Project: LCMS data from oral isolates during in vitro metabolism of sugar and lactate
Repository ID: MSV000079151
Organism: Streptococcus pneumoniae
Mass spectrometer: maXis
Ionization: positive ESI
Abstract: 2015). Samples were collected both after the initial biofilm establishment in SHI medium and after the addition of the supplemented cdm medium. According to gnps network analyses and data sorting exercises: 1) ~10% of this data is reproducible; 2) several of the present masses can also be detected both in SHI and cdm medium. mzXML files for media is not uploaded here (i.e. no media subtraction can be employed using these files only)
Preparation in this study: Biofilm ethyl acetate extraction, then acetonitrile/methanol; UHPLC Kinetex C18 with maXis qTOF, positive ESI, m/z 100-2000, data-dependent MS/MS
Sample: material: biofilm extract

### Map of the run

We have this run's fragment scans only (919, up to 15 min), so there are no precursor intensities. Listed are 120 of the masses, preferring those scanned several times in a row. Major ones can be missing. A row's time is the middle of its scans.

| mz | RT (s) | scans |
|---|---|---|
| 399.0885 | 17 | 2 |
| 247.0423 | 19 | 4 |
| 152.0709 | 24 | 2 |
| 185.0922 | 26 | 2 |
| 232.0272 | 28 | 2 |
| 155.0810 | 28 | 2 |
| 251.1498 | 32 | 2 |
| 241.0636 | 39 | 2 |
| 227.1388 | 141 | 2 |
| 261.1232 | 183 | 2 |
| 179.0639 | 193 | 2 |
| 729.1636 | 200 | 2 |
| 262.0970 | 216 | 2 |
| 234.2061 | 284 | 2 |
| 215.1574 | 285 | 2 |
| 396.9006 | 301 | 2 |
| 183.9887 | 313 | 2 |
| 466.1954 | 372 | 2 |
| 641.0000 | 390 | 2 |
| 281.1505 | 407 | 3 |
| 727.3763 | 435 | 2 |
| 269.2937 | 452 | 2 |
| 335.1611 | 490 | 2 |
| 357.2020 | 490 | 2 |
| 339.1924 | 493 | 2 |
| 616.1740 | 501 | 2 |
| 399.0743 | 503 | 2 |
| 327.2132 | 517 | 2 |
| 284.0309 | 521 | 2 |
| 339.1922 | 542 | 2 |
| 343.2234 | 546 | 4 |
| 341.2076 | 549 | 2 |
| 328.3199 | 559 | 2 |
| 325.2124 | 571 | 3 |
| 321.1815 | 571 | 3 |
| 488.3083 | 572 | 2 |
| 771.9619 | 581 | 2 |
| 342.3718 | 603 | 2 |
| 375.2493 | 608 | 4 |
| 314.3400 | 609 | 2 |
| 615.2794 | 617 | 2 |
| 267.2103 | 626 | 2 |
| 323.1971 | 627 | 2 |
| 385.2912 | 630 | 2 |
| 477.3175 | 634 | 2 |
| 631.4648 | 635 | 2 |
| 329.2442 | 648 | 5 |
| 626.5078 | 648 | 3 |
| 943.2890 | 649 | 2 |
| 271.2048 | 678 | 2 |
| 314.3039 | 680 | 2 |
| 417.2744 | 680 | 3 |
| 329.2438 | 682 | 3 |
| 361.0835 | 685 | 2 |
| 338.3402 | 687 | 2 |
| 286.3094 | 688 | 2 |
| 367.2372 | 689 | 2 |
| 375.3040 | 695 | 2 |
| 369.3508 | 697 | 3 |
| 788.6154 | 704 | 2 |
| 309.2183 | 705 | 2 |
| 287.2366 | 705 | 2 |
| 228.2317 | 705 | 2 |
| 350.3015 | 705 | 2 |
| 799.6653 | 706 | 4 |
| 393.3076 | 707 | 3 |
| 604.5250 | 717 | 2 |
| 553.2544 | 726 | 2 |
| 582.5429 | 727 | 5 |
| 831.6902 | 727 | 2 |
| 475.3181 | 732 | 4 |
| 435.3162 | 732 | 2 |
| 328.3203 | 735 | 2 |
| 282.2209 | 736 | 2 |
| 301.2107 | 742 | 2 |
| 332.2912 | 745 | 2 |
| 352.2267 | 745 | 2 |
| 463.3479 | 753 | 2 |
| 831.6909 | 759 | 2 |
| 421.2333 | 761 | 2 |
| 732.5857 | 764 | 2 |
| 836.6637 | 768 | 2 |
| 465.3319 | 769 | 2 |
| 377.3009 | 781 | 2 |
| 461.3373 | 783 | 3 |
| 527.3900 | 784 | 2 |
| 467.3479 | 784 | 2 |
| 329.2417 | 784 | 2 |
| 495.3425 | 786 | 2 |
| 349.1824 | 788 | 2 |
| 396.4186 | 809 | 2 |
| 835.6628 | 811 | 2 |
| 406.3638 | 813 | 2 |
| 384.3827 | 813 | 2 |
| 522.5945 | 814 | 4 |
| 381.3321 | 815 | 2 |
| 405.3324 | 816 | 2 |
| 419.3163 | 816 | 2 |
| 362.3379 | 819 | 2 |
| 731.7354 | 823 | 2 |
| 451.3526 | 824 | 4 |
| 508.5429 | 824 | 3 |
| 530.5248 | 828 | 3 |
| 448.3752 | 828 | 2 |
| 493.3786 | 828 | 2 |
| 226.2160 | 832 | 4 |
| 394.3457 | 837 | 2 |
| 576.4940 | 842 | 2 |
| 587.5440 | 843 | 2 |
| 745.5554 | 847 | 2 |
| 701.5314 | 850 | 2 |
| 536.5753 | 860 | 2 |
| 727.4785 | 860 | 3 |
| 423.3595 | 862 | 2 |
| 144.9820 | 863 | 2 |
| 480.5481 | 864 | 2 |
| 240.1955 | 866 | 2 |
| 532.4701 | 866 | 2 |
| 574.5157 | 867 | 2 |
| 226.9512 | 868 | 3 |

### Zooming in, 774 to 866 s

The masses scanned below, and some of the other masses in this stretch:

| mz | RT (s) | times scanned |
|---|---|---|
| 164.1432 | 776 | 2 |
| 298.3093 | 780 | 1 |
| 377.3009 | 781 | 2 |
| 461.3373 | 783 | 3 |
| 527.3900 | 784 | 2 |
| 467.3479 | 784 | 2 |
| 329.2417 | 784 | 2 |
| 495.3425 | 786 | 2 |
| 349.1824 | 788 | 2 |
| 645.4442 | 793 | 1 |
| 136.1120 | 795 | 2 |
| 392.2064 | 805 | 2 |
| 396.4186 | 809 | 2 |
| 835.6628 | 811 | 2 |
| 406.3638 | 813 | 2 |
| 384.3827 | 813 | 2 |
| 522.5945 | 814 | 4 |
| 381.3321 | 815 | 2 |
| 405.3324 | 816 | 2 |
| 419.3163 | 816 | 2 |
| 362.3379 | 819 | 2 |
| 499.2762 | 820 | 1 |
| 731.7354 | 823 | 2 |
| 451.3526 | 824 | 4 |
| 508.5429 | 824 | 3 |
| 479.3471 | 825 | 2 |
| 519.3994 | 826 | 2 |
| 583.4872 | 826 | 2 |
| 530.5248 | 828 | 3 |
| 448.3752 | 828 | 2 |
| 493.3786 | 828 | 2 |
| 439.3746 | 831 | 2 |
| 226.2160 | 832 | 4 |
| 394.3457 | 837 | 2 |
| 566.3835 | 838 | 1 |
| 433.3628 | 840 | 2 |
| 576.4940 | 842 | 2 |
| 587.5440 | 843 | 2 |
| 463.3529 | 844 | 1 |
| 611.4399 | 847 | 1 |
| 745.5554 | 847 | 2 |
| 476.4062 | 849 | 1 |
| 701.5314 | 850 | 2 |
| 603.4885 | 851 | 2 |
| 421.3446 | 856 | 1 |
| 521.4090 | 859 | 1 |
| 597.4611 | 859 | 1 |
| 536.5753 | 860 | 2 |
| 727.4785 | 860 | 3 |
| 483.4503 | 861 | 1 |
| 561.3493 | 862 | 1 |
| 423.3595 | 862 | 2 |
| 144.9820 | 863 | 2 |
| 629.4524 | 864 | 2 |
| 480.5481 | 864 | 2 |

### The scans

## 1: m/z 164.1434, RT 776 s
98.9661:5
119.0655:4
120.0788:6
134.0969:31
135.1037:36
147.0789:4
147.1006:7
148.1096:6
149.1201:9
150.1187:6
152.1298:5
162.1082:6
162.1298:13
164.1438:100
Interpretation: Ion C11H18N+, likely [M+H]+ of C11H17N; structure open. This scan alone may not settle the call.

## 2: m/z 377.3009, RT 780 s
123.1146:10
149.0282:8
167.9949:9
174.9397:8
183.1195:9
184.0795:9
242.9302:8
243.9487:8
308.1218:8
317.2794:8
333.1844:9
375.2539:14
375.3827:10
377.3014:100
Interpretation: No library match. Formula: undetermined. Losses from the precursor: C2H4O2 to 317.2794.

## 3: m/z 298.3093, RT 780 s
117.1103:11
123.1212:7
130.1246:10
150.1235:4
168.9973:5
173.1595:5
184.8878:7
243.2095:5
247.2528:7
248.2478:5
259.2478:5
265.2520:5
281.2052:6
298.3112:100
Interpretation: Tentative composition C19H40NO+. This scan alone may not settle the call.

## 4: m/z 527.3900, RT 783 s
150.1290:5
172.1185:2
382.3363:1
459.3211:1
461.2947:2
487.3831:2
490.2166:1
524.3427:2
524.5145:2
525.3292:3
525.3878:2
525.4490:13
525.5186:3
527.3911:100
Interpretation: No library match. Formula: undetermined. Losses from the precursor: C5H8 to 459.3211. Fragments with one fitting formula: 150.1290 C10H16N+.

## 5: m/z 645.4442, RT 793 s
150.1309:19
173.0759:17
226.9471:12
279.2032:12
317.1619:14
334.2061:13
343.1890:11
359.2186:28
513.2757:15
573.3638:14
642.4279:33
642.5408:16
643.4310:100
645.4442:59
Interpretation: Tentative composition C42H62O3P+. Another ion of the same compound would help confirm this.

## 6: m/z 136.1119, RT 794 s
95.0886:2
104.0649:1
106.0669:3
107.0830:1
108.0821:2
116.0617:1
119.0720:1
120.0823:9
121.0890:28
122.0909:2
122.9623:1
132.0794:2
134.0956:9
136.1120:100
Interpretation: Fragments: 120.0823 C8H10N+, 108.0821 C7H10N+. Composition C9H14N+; not identified further.

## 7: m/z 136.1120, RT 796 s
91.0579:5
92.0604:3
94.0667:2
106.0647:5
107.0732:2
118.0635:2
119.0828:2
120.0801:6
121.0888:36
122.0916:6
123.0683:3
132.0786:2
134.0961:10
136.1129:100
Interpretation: Peaks explained: 120.0801 C8H10N+, 106.0647 C7H8N+, 94.0667 C6H8N+. Composition C9H14N+; not identified further. Class: Pyridines and derivatives.

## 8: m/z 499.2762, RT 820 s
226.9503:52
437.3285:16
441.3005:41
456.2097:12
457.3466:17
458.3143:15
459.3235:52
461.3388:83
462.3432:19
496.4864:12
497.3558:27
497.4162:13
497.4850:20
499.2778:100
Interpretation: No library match. Formula: undetermined.

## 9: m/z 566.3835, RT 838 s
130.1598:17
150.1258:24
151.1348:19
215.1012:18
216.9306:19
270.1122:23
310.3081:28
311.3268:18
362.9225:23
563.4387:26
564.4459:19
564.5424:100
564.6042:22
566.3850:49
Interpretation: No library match. Formula: undetermined. Fragments with one fitting formula: 130.1598 C8H20N+.

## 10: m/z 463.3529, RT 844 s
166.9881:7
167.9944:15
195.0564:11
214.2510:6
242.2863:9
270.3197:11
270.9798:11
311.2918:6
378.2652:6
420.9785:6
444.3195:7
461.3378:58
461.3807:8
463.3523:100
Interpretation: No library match. Candidate ion formulas, none certain: C27H47N2O4+, score 0.13.

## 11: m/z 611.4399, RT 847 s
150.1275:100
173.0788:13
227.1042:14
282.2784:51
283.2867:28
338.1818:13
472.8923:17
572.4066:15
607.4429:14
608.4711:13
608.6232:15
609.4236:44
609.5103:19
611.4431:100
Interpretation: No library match. Candidate ion formulas, none certain: C32H59N4O7+, score 0.08.

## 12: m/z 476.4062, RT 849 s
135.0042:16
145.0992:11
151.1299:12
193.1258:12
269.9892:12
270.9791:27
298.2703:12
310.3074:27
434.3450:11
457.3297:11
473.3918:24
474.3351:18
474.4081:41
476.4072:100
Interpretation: Tentative composition C30H54NO3+. The call may need more than this one scan.

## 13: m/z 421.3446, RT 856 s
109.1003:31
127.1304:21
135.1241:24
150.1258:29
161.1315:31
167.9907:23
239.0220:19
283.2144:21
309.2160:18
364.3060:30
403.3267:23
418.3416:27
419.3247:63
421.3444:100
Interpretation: Tentative composition C30H45O+. This scan alone may not settle the call. Much of the strong signal is not assigned to this ion.

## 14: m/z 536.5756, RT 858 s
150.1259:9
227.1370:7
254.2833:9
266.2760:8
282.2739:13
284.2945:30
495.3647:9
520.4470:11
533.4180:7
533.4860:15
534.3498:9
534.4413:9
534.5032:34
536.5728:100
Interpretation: Tentative composition C36H74NO+. This scan alone may not settle the call.

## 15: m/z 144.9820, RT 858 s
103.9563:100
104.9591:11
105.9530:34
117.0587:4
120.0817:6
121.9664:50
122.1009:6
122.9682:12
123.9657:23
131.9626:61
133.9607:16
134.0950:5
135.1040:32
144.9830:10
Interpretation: Reads as inorganic or metal-containing ion.

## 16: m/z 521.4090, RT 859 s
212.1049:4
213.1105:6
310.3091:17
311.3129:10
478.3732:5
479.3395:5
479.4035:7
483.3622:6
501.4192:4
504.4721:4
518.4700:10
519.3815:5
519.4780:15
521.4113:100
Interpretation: Tentative composition C29H58KN2O3+. Another ion of the same compound would help confirm this.

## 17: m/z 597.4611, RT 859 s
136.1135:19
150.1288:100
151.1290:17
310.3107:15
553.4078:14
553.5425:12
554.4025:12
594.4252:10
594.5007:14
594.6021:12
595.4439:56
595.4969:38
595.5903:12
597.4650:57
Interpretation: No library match. Formula: undetermined. Fragments with one fitting formula: 150.1288 C10H16N+, 136.1135 C9H14N+.

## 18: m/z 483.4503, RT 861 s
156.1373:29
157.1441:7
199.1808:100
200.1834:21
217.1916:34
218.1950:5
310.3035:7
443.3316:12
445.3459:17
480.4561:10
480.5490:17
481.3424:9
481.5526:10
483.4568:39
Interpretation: Fragment formulas: 217.1916 C11H25N2O2+, 199.1808 C11H23N2O+, 156.1373 C9H18NO+. Ion C29H59N2O3+, likely [M+H]+ of C29H58N2O3; structure open.

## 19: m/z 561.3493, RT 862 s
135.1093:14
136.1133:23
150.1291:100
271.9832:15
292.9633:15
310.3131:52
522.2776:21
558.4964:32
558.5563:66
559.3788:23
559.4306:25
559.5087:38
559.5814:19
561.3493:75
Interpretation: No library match. Formula: undetermined. Fragments with one fitting formula: 150.1291 C10H16N+, 136.1133 C9H14N+.

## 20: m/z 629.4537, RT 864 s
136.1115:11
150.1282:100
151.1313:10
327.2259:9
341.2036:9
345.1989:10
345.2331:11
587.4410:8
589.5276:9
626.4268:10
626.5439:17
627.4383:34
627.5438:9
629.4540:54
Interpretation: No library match. Candidate ion formulas, none certain: C37H61N2O6+, score 0.54. Top candidate: [M+H]+ of C37H60N2O6. Assuming C37H61N2O6+: fragments: 345.2331 C24H29N2+, 327.2259 C17H31N2O4+, 150.1282 C10H16N+, 136.1115 C9H14N+.

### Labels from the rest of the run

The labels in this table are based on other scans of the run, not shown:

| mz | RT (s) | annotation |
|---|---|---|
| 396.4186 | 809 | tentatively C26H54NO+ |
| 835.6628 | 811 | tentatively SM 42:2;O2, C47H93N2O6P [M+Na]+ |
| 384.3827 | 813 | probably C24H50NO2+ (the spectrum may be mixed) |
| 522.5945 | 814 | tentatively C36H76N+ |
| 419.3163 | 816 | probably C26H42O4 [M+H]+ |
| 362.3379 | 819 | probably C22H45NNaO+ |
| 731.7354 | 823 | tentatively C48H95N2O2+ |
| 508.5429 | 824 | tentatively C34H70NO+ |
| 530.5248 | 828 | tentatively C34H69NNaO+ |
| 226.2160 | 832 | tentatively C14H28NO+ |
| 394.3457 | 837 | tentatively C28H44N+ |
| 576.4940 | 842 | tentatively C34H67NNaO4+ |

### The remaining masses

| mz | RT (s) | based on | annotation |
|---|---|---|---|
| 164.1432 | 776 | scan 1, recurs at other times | probably C11H17N [M+H]+ (perhaps background, or a peak's tail) |
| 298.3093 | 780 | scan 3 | tentatively C19H40NO+ |
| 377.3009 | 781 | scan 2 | unknown |
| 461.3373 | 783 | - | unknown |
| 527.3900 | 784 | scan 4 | unknown |
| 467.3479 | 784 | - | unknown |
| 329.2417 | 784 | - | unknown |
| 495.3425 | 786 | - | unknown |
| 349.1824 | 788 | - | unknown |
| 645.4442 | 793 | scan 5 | tentatively C42H62O3P+ |
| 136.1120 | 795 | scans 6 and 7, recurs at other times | C9H14N+ (perhaps background, or a peak's tail) |
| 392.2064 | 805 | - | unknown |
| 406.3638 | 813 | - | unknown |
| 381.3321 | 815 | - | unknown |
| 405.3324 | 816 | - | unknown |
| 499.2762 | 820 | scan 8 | unknown |
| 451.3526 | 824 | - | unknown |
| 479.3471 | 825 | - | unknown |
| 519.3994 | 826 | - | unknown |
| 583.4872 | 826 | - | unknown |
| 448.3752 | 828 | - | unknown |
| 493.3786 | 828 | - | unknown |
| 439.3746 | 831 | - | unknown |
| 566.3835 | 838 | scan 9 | unknown |
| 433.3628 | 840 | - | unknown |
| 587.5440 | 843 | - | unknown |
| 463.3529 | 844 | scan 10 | unknown |
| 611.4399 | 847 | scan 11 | unknown |
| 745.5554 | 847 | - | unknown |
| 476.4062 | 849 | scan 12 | tentatively C30H54NO3+ |
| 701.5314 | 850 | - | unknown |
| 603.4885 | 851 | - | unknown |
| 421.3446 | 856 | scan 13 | tentatively C30H45O+ (the spectrum may be mixed) |
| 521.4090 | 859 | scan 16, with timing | probably [M+K]+ of the molecule that gives 483.4503 (C29H58N2O3) |
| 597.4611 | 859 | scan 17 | unknown |
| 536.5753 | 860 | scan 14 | tentatively C36H74NO+ |
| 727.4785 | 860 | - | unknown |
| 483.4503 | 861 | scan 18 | probably C29H58N2O3 [M+H]+ |
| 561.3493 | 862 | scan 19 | unknown |
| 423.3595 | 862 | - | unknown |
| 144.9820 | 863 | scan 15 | probably an inorganic or metal-containing ion |
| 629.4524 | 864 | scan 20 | unknown |
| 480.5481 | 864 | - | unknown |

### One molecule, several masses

- At 861 s, 2 masses probably come from one molecule, C29H58N2O3: 483.4503 [M+H]+ and 521.4090 [M+K]+.